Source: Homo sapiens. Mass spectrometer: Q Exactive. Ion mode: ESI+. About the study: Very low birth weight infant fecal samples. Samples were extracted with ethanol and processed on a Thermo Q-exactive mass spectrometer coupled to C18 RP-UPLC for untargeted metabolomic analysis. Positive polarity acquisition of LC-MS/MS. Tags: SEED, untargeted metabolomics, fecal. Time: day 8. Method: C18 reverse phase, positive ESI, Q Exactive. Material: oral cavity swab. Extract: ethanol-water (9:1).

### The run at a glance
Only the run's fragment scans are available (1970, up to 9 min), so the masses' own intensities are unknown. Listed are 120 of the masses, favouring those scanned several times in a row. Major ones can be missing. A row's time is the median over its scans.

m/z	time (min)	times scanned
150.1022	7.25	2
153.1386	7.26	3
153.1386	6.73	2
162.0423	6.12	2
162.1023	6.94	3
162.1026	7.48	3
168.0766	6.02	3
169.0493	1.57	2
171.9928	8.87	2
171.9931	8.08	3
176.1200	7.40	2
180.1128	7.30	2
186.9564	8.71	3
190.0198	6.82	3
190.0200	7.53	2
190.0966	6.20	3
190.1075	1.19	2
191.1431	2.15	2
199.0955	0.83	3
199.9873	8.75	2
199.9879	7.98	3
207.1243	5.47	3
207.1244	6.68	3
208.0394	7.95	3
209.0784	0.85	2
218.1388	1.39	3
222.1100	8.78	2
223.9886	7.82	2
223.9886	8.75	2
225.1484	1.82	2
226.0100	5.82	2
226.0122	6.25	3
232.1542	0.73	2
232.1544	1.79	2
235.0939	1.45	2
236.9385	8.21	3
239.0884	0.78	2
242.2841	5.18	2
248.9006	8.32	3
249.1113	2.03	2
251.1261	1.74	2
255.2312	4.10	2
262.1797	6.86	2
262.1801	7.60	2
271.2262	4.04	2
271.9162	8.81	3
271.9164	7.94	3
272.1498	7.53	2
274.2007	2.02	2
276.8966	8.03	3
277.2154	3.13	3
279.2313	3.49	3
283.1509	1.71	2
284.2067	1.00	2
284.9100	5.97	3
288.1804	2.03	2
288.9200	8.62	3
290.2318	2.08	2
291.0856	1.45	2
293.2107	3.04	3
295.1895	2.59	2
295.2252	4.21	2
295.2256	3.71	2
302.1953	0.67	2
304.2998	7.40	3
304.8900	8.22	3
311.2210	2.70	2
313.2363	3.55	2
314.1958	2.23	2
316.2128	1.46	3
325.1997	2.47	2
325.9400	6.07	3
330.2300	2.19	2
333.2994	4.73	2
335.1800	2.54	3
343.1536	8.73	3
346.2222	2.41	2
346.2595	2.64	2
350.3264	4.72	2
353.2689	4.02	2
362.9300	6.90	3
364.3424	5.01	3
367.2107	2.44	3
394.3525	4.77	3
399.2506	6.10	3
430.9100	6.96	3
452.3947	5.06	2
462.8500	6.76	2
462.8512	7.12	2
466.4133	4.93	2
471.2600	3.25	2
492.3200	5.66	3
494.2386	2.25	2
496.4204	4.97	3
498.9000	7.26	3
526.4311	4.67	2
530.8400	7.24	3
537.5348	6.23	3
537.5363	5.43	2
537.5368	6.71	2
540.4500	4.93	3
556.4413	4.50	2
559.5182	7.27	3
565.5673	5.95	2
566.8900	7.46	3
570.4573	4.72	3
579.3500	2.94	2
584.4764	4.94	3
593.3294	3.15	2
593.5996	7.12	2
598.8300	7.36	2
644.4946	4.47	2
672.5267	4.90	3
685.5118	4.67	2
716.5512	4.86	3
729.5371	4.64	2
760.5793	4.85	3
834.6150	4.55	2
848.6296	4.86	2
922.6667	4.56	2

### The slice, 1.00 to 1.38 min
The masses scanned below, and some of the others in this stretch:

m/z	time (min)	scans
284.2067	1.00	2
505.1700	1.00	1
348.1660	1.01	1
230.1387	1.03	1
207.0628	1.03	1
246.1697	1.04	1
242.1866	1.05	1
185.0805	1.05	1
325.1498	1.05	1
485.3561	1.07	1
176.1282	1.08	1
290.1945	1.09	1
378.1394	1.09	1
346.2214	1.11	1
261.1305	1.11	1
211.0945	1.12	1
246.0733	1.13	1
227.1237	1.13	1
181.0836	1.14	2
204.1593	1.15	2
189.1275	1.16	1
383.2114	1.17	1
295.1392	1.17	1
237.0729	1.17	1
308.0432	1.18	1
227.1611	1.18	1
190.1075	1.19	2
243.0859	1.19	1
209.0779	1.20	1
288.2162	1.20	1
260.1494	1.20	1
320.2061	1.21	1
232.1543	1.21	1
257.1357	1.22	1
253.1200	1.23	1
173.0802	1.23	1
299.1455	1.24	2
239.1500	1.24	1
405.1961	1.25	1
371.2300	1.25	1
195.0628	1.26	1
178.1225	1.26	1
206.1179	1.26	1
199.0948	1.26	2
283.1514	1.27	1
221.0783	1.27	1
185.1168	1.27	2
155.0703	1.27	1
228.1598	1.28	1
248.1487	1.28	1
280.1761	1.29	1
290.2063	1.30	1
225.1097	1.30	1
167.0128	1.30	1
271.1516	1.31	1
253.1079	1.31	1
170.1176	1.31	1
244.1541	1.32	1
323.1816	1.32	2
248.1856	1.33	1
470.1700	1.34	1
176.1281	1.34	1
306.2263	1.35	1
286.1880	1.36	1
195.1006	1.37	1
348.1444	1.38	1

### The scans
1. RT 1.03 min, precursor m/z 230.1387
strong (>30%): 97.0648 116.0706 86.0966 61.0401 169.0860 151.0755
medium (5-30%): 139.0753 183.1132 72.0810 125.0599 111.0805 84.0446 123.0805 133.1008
The ion is C11H20NO4+. Confidence 1.00.
Peak assignments:
m/z 169.0860 C9H13O3+ (C2H7NO lost)
m/z 151.0755 C9H11O2+
m/z 139.0753 C8H11O2+ (C3H9NO2 lost)
m/z 133.1008 C10H13+
m/z 125.0599 C7H9O2+ (C4H11NO2 lost)
m/z 123.0805 C8H11O+ (C3H9NO3 lost)
m/z 111.0805 C7H11O+ (C4H9NO3 lost)
m/z 97.0648 C6H9O+ (C5H11NO3 lost)

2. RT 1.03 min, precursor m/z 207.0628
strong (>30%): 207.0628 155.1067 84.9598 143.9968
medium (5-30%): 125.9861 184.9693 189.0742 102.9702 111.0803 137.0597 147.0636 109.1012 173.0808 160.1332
The ion is C9H12NaO4+. This ion alone may not settle the call. Some main peaks are unassigned, so the spectrum may be mixed.

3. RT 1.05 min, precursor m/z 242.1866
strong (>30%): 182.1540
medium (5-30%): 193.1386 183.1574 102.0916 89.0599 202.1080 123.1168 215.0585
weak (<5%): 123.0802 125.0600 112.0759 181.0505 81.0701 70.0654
Fragments with one fitting formula: 123.1168 C9H15+, 89.0599 C4H9O2+. Formula: undetermined. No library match.

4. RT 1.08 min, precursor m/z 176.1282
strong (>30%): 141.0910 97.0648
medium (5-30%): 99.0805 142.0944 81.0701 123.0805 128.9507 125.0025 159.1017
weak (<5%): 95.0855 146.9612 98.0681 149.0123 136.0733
Ion C8H18NO3+, likely [M+NH4]+ of C8H14O3; structure open. Confidence 0.97.
Peak assignments:
m/z 159.1017 C8H15O3+ (NH3 lost)
m/z 141.0910 C8H13O2+ (H2O + NH3 lost)
m/z 123.0805 C8H11O+ (2 H2O + NH3 lost)
m/z 99.0805 C6H11O+ (C2H7NO2 lost)
m/z 97.0648 C6H9O+
m/z 95.0855 C7H11+
m/z 81.0701 C6H9+
Candidates for C8H14O3 [M+NH4]+, with the chance of each:
5-ethyl-5-[(1R)-1-hydroxyethyl]oxolan-2-one, CCC1(C(C)O)CCC(=O)O1: 5%
4-ethyl-5-oxohexanoic acid, CCC(CCC(=O)O)C(C)=O: 5%
6-(1-hydroxyethyl)-5-methyloxan-2-one, CC(O)C1OC(=O)CCC1C: 4%
none of these: 86%

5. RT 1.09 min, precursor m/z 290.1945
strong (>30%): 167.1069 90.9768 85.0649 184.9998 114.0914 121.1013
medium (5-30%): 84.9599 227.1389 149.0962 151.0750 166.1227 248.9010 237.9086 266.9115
Best ion formula, uncertain: C14H28NO5+. This scan alone may not settle the call. Some main peaks are unassigned, so the spectrum may be mixed.

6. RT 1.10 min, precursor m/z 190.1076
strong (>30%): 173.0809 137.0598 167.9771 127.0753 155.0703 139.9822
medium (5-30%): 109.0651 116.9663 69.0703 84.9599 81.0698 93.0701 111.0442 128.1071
Ion C8H16NO4+, likely [M+NH4]+ of C8H12O4; structure open. Confidence 0.97.
Peak assignments:
m/z 173.0809 C8H13O4+ (NH3 lost)
m/z 155.0703 C8H11O3+ (H2O + NH3 lost)
m/z 137.0598 C8H9O2+ (2 H2O + NH3 lost)
m/z 127.0753 C7H11O2+ (CH5NO2 lost)
m/z 111.0442 C6H7O2+
m/z 109.0651 C7H9O+
m/z 93.0701 C7H9+
m/z 81.0698 C6H9+ (C2H7NO4 lost)
m/z 69.0703 C5H9+ (C3H7NO4 lost)

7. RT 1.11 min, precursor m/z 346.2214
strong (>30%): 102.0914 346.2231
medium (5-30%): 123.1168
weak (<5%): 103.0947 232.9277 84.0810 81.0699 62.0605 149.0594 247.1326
Ion C17H32NO6+, likely [M+H]+ of C17H31NO6; structure open. Confidence 0.99.
Peak assignments:
m/z 346.2231 C17H32NO6+ (precursor)
m/z 123.1168 C9H15+
m/z 102.0914 C5H12NO+
Candidates for C17H31NO6 [M+H]+, with the chance of each:
CC1(C)CC(OC(=O)CCC(=O)OCCO)CC(C)(C)N1CCO (in silico): 16%
CC1(C)CC(OCCOC(=O)CCC(=O)O)CC(C)(C)N1CCO (in silico): 5%
none of these: 79%

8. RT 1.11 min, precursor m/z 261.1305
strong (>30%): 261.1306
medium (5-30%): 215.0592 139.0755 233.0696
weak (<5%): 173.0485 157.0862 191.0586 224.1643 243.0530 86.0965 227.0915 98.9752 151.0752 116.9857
Probably not a sample metabolite as such: calcium adduct ion, CaC10H25N2OS+. Confidence 0.58.

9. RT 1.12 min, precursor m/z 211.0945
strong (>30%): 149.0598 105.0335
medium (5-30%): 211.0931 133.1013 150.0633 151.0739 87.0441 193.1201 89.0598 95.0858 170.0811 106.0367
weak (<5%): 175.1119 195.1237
Best ion formula, uncertain: C9H16NaO4+. This ion alone may not settle the call.

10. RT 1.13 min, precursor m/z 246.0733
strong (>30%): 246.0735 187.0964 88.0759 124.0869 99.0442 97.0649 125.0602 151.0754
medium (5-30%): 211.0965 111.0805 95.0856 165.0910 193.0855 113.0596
Best ion formula, uncertain: C11H13NNaO4+. This scan alone may not settle the call. Confidence 0.84.
Peak assignments:
m/z 246.0735 C11H13NNaO4+ (precursor)
m/z 193.0855 C11H13O3+ (NNaO lost)
m/z 165.0910 C10H13O2+ (CNNaO2 lost)
m/z 151.0754 C9H11O2+ (C2H2NNaO2 lost)
m/z 125.0602 C7H9O2+ (C4H4NNaO2 lost)
m/z 113.0596 C6H9O2+ (C5H4NNaO2 lost)
m/z 111.0805 C7H11O+ (C4H2NNaO3 lost)
m/z 99.0442 C5H7O2+ (C6H6NNaO2 lost)
m/z 97.0649 C6H9O+ (C5H4NNaO3 lost)
m/z 95.0856 C7H11+ (C4H2NNaO4 lost)
m/z 88.0759 C4H10NO+ (C7H3NaO3 lost)

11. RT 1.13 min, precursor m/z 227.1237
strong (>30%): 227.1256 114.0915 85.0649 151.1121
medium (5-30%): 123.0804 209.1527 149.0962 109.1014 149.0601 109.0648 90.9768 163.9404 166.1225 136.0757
Best ion formula, uncertain: C10H20NaO4+. This spectrum alone may not be enough to confirm it. Confidence 0.68.
Peak assignments:
m/z 227.1256 C10H20NaO4+ (precursor)
m/z 151.1121 C10H15O+
m/z 149.0962 C10H13O+
m/z 123.0804 C8H11O+
m/z 109.1014 C8H13+
m/z 109.0648 C7H9O+
m/z 85.0649 C5H9O+ (C5H11NaO3 lost)

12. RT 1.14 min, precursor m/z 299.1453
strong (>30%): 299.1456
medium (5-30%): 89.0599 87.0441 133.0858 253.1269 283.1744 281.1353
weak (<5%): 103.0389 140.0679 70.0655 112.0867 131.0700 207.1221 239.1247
Losses from the precursor: H2O to 281.1353, C2H4O2 to 239.1247. Ranked ion formulas (unconfirmed): C10H23N2O8+ 0.73. Top candidate: [M+H]+ of C10H22N2O8. Assuming C10H23N2O8+: fragments: 281.1353 C10H21N2O7+, 239.1247 C8H19N2O6+, 207.1221 C9H19O5+, 133.0858 C6H13O3+, 131.0700 C6H11O3+, 103.0389 C4H7O3+, 89.0599 C4H9O2+, 87.0441 C4H7O2+, 70.0655 C4H8N+. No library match.

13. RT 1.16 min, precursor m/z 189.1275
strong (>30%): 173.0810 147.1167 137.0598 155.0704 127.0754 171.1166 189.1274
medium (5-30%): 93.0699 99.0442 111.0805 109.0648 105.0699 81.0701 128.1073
Best ion formula, uncertain: C13H17O+. Some main peaks are unassigned, so the spectrum may be mixed.

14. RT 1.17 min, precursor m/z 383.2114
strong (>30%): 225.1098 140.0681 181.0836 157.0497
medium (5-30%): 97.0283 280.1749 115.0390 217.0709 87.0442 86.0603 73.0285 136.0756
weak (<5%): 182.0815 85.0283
Fragments with one fitting formula: 115.0390 C5H7O3+, 87.0442 C4H7O2+, 86.0603 C4H8NO+, 73.0285 C3H5O2+. Formula: undetermined. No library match.

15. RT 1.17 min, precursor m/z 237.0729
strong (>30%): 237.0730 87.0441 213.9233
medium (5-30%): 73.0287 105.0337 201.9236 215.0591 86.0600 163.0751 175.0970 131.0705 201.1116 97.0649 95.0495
Ion C10H14NaO5+, likely [M+Na]+ of C10H14O5; structure open. This scan alone may not settle the call. Confidence 0.72.
Peak assignments:
m/z 237.0730 C10H14NaO5+ (precursor)
m/z 163.0751 C10H11O2+
m/z 131.0705 C6H11O3+ (C4H3NaO2 lost)
m/z 105.0337 C7H5O+
m/z 97.0649 C6H9O+ (C4H5NaO4 lost)
m/z 95.0495 C6H7O+ (C4H7NaO4 lost)
m/z 87.0441 C4H7O2+ (C6H7NaO3 lost)
m/z 73.0287 C3H5O2+ (C7H9NaO3 lost)

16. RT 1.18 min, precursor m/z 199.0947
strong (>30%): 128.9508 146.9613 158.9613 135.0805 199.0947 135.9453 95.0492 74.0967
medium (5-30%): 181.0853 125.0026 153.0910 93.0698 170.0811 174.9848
Best ion formula, uncertain: C8H16NaO4+. This ion alone may not settle the call. Some main peaks are unassigned, so the spectrum may be mixed.

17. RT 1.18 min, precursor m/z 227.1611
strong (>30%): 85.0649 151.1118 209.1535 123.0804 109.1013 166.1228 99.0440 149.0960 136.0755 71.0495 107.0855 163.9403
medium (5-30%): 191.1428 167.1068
Best ion formula, uncertain: C13H23O3+. Confidence 0.83.
Peak assignments:
m/z 209.1535 C13H21O2+ (H2O lost)
m/z 191.1428 C13H19O+ (2 H2O lost)
m/z 167.1068 C10H15O2+ (C3H8O lost)
m/z 151.1118 C10H15O+ (C3H8O2 lost)
m/z 149.0960 C10H13O+
m/z 123.0804 C8H11O+ (C5H12O2 lost)
m/z 109.1013 C8H13+ (C5H10O3 lost)
m/z 107.0855 C8H11+ (C5H12O3 lost)
m/z 99.0440 C5H7O2+ (C8H16O lost)
m/z 85.0649 C5H9O+ (C8H14O2 lost)
m/z 71.0495 C4H7O+ (C9H16O2 lost)

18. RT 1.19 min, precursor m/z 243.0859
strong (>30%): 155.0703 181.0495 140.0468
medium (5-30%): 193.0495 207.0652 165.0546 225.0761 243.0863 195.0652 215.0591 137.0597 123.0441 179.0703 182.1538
Ion C11H15O6+, likely [M+H]+ of C11H14O6; structure open. Confidence 0.98. Class: Organooxygen compounds.
Peak assignments:
m/z 243.0863 C11H15O6+ (precursor)
m/z 225.0761 C11H13O5+ (H2O lost)
m/z 207.0652 C11H11O4+ (2 H2O lost)
m/z 195.0652 C10H11O4+ (CH4O2 lost)
m/z 193.0495 C10H9O4+
m/z 181.0495 C9H9O4+ (C2H6O2 lost)
m/z 179.0703 C10H11O3+ (CH2O2 + H2O lost)
m/z 165.0546 C9H9O3+ (C2H6O3 lost)
m/z 155.0703 C8H11O3+ (C3H4O3 lost)
m/z 140.0468 C7H8O3+•
m/z 137.0597 C8H9O2+ (C3H6O4 lost)
m/z 123.0441 C7H7O2+ (C4H8O4 lost)
Candidates for C11H14O6 [M+H]+, with the chance of each:
2,3-dihydroxy-1-(4-hydroxy-3,5-dimethoxyphenyl)propan-1-one, COc1cc(C(=O)C(O)CO)cc(OC)c1O: 48%
methyl 2-hydroxy-2-(4-hydroxy-3,5-dimethoxyphenyl)acetate, COC(=O)C(O)c1cc(OC)c(O)c(OC)c1: 4%
none of these: 48%

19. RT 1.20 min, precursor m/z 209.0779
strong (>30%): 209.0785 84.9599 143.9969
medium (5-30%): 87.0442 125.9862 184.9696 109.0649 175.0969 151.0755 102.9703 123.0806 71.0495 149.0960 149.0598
The ion is C9H14NaO4+. This ion alone may not settle the call. Some main peaks are unassigned, so the spectrum may be mixed.

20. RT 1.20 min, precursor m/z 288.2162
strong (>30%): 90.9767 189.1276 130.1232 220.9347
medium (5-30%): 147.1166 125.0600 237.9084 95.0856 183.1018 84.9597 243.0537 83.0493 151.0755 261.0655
Best ion formula, uncertain: C15H30NO4+. This scan alone may not settle the call. Confidence 0.73.
Peak assignments:
m/z 189.1276 C13H17O+
m/z 151.0755 C9H11O2+
m/z 147.1166 C11H15+
m/z 130.1232 C7H16NO+ (C8H14O3 lost)
m/z 125.0600 C7H9O2+
m/z 95.0856 C7H11+ (C8H19NO4 lost)
m/z 83.0493 C5H7O+

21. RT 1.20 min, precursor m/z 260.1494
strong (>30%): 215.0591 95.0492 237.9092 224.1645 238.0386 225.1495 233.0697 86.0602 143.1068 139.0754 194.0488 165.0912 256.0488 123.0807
Best ion formula, uncertain: C12H22NO5+. This scan alone may not settle the call. Confidence 0.81.
Peak assignments:
m/z 165.0912 C10H13O2+
m/z 143.1068 C8H15O2+ (C4H7NO3 lost)
m/z 139.0754 C8H11O2+ (C4H11NO3 lost)
m/z 123.0807 C8H11O+ (C4H11NO4 lost)
m/z 95.0492 C6H7O+ (C6H15NO4 lost)
m/z 86.0602 C4H8NO+ (C8H14O4 lost)

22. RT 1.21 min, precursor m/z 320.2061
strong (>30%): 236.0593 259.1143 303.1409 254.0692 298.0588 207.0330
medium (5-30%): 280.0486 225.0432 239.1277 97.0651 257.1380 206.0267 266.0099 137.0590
Best ion formula, uncertain: C15H30NO6+. This ion alone may not settle the call. Some main peaks are unassigned, so the spectrum may be mixed.

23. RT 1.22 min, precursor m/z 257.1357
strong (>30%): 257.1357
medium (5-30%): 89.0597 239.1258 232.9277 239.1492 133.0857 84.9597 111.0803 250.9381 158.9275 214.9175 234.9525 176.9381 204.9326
Losses from the precursor: H2O to 239.1258. Fragments with one fitting formula: 89.0597 C4H9O2+. Commonly read as 89.0597 (polyethylene glycol unit), though other structures fit. Formula: undetermined. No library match.

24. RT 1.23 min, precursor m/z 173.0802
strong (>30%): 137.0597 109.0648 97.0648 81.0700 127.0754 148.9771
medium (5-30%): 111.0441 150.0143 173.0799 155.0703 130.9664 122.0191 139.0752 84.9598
Appears at about the same time as scan 6, and together they fit one molecule, C8H12O4, as [M+NH4]+ there and [M+H]+ here. So this ion is probably C8H13O4+.
Peak assignments:
m/z 173.0799 C8H13O4+ (precursor)
m/z 155.0703 C8H11O3+ (H2O lost)
m/z 137.0597 C8H9O2+ (2 H2O lost)
m/z 127.0754 C7H11O2+ (CH2O2 lost)
m/z 111.0441 C6H7O2+ (C2H6O2 lost)
m/z 109.0648 C7H9O+ (CH2O2 + H2O lost)
m/z 97.0648 C6H9O+ (C2H4O3 lost)
m/z 81.0700 C6H9+ (C2H4O4 lost)

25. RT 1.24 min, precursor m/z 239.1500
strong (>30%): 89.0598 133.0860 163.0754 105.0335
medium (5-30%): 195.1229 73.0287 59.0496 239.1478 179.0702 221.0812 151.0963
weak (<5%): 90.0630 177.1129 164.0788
Likely pentaethylene glycol, OCCOCCOCCOCCOCCO or a close isomer (C10H22O6, [M+H]+). Confidence 0.72. Class: Organooxygen compounds.
Peak assignments:
m/z 239.1478 C10H23O6+ (precursor)
m/z 195.1229 C8H19O5+ (C2H4O lost)
m/z 177.1129 C8H17O4+ (C2H6O2 lost)
m/z 151.0963 C6H15O4+ (C4H8O2 lost)
m/z 133.0860 C6H13O3+ (C4H10O3 lost)
m/z 105.0335 C7H5O+
m/z 89.0598 C4H9O2+ (C6H14O4 lost)
m/z 73.0287 C3H5O2+
m/z 59.0496 C3H7O+ (C7H16O5 lost)
Candidates for C10H22O6 [M+H]+, with the chance of each:
pentaethylene glycol, OCCOCCOCCOCCOCCO: 45%
none of these: 55%

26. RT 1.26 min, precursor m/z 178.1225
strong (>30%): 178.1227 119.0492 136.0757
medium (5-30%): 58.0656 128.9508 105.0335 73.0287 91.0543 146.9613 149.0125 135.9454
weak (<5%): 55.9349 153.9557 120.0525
The ion is C11H16NO+. Confidence 1.00.
Peak assignments:
m/z 178.1227 C11H16NO+ (precursor)
m/z 136.0757 C8H10NO+ (C3H6 lost)
m/z 119.0492 C8H7O+ (C3H9N lost)
m/z 105.0335 C7H5O+ (C4H11N lost)
m/z 91.0543 C7H7+ (C4H9NO lost)
m/z 58.0656 C3H8N+ (C8H8O lost)
Candidates, with the chance of each:
Deterenol, CC(C)NCC(O)c1ccc(O)cc1 as [M+H-H2O]+: 16%
trimethyl(phenacyl)azanium, C[N+](C)(C)CC(=O)c1ccccc1 as [M]+: 9%
none of these: 75%

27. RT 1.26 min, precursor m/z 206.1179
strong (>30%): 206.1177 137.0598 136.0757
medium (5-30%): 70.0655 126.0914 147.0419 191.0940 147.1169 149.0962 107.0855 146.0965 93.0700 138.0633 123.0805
The ion is C12H16NO2+. Confidence 0.97.
Peak assignments:
m/z 206.1177 C12H16NO2+ (precursor)
m/z 191.0940 C11H13NO2+•
m/z 149.0962 C10H13O+ (C2H3NO lost)
m/z 147.1169 C11H15+ (CHNO2 lost)
m/z 146.0965 C10H12N+ (C2H4O2 lost)
m/z 137.0598 C8H9O2+ (C4H7N lost)
m/z 136.0757 C8H10NO+ (C4H6O lost)
m/z 126.0914 C7H12NO+ (C5H4O lost)
m/z 123.0805 C8H11O+ (C4H5NO lost)
m/z 107.0855 C8H11+ (C4H5NO2 lost)
m/z 93.0700 C7H9+ (C5H7NO2 lost)
m/z 70.0655 C4H8N+ (C8H8O2 lost)

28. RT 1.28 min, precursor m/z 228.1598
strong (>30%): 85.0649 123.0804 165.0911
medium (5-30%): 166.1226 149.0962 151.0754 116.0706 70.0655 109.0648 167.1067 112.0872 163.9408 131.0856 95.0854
Best ion formula, uncertain: C12H22NO3+. Confidence 0.76.
Peak assignments:
m/z 167.1067 C10H15O2+ (C2H7NO lost)
m/z 166.1226 C10H16NO+ (C2H6O2 lost)
m/z 165.0911 C10H13O2+
m/z 151.0754 C9H11O2+
m/z 149.0962 C10H13O+
m/z 131.0856 C10H11+
m/z 123.0804 C8H11O+ (C4H11NO2 lost)
m/z 116.0706 C5H10NO2+ (C7H12O lost)
m/z 109.0648 C7H9O+ (C5H13NO2 lost)
m/z 95.0854 C7H11+ (C5H11NO3 lost)
m/z 85.0649 C5H9O+ (C7H13NO2 lost)
m/z 70.0655 C4H8N+ (C8H14O3 lost)

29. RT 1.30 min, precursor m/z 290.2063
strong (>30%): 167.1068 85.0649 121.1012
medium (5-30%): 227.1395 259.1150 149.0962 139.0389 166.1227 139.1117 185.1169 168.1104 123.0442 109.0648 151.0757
Ranked ion formulas (unconfirmed): C13H28N3O4+ 0.14. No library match.

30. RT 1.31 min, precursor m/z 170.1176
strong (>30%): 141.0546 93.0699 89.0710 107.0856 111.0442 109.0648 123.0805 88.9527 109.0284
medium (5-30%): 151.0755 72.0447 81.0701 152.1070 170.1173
Ion C9H16NO2+, likely [M+H]+ of C9H15NO2; structure open. Confidence 0.77.
Peak assignments:
m/z 170.1173 C9H16NO2+ (precursor)
m/z 152.1070 C9H14NO+ (H2O lost)
m/z 123.0805 C8H11O+ (CH5NO lost)
m/z 111.0442 C6H7O2+ (C3H9N lost)
m/z 109.0648 C7H9O+ (C2H7NO lost)
m/z 107.0856 C8H11+ (CH5NO2 lost)
m/z 93.0699 C7H9+ (C2H7NO2 lost)
m/z 81.0701 C6H9+ (C3H7NO2 lost)
m/z 72.0447 C3H6NO+ (C6H10O lost)

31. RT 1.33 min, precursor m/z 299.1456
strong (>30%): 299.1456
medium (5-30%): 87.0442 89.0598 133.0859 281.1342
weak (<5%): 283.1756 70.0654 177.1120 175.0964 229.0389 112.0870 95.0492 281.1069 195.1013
Losses from the precursor: H2O to 281.1342. Fragments with one fitting formula: 89.0598 C4H9O2+, 87.0442 C4H7O2+, 70.0654 C4H8N+. Commonly read as 89.0598 (polyethylene glycol unit), 70.0654 (proline immonium), though other structures fit. Ranked ion formulas (unconfirmed): C10H23N2O8+ 0.09. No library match.

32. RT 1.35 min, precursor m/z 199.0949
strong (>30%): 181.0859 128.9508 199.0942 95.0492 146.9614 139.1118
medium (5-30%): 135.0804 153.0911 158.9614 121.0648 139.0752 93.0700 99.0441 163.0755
Fragments with one fitting formula: 93.0700 C7H9+. Formula: undetermined. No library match.

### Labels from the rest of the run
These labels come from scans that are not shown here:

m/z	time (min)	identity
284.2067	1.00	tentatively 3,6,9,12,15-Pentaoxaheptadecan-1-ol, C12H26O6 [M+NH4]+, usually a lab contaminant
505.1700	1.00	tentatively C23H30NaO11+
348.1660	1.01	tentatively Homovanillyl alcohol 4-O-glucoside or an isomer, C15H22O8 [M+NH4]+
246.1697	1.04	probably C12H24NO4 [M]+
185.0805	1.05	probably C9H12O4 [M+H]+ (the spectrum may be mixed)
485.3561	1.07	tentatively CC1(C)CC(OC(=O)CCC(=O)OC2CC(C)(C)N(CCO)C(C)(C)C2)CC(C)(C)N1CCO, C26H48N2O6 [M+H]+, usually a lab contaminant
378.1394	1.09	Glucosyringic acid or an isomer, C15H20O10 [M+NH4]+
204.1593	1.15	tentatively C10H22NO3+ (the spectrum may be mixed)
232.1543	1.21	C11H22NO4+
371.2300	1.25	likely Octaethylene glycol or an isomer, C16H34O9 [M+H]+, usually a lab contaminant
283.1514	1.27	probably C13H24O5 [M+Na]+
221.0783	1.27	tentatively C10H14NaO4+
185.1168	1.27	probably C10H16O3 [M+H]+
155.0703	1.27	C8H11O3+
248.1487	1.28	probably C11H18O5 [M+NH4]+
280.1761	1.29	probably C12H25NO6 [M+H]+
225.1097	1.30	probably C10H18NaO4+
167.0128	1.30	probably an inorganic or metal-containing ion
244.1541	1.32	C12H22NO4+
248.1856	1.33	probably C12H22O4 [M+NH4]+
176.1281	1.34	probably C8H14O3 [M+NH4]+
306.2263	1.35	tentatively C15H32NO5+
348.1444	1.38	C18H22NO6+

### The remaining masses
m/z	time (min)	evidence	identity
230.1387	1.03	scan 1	C11H20NO4+
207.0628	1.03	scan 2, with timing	probably [M+Na]+ of the molecule that gives 185.0805 (C9H12O4)
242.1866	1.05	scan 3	unassigned
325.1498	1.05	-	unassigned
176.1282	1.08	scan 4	probably C8H14O3 [M+NH4]+
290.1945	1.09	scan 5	tentatively C14H28NO5+ (the spectrum may be mixed)
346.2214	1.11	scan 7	probably C17H31NO6 [M+H]+
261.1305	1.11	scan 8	probably a calcium adduct ion
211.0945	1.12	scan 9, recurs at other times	tentatively C9H16NaO4+ (perhaps background, or a peak's tail)
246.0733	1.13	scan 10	tentatively C11H13NNaO4+
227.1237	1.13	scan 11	tentatively C10H20NaO4+
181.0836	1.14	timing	probably [M+Na]+ of the molecule that gives 176.1282 (C8H14O3)
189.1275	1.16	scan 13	tentatively C13H17O+ (the spectrum may be mixed)
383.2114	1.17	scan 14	unassigned
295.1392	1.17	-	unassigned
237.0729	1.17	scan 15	probably C10H14O5 [M+Na]+
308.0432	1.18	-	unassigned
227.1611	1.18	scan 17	tentatively C13H23O3+
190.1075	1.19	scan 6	probably C8H12O4 [M+NH4]+
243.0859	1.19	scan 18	probably C11H14O6 [M+H]+
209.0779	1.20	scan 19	probably C9H14NaO4+ (the spectrum may be mixed)
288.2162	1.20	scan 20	tentatively C15H30NO4+
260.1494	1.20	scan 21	tentatively C12H22NO5+
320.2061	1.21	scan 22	tentatively C15H30NO6+ (the spectrum may be mixed)
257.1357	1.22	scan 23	unassigned
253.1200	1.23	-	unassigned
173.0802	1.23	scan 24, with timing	probably [M+H]+ of the molecule that gives 190.1075 (C8H12O4)
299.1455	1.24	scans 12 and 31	unassigned
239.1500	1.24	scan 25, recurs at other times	likely pentaethylene glycol or an isomer, C10H22O6 [M+H]+, usually a lab contaminant (perhaps background, or a peak's tail)
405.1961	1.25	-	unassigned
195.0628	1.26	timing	probably [M+Na]+ of the molecule that gives 190.1075 (C8H12O4)
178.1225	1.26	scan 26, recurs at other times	C11H16NO+ (perhaps background, or a peak's tail)
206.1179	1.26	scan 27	C12H16NO2+
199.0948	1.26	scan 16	tentatively C8H16NaO4+ (the spectrum may be mixed)
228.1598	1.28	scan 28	tentatively C12H22NO3+
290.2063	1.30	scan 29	unassigned
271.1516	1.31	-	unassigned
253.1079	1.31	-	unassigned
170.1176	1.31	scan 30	probably C9H15NO2 [M+H]+
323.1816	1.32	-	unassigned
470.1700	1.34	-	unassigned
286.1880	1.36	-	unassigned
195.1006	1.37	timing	probably [M+H-2H2O]+ of the molecule that gives 248.1487 (C11H18O5)

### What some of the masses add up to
- At 1.05 min, 2 masses probably come from one molecule, C9H12O4: 185.0805 [M+H]+ and 207.0628 [M+Na]+.
- At 1.08 min, 2 masses probably come from one molecule, C8H14O3: 176.1282 [M+NH4]+ and 181.0836 [M+Na]+.
- At 1.19 min, 3 masses probably come from one molecule, C8H12O4: 190.1075 [M+NH4]+, 173.0802 [M+H]+ and 195.0628 [M+Na]+.
- At 1.28 min, 2 masses probably come from one molecule, C11H18O5: 248.1487 [M+NH4]+ and 195.1006 [M+H-2H2O]+.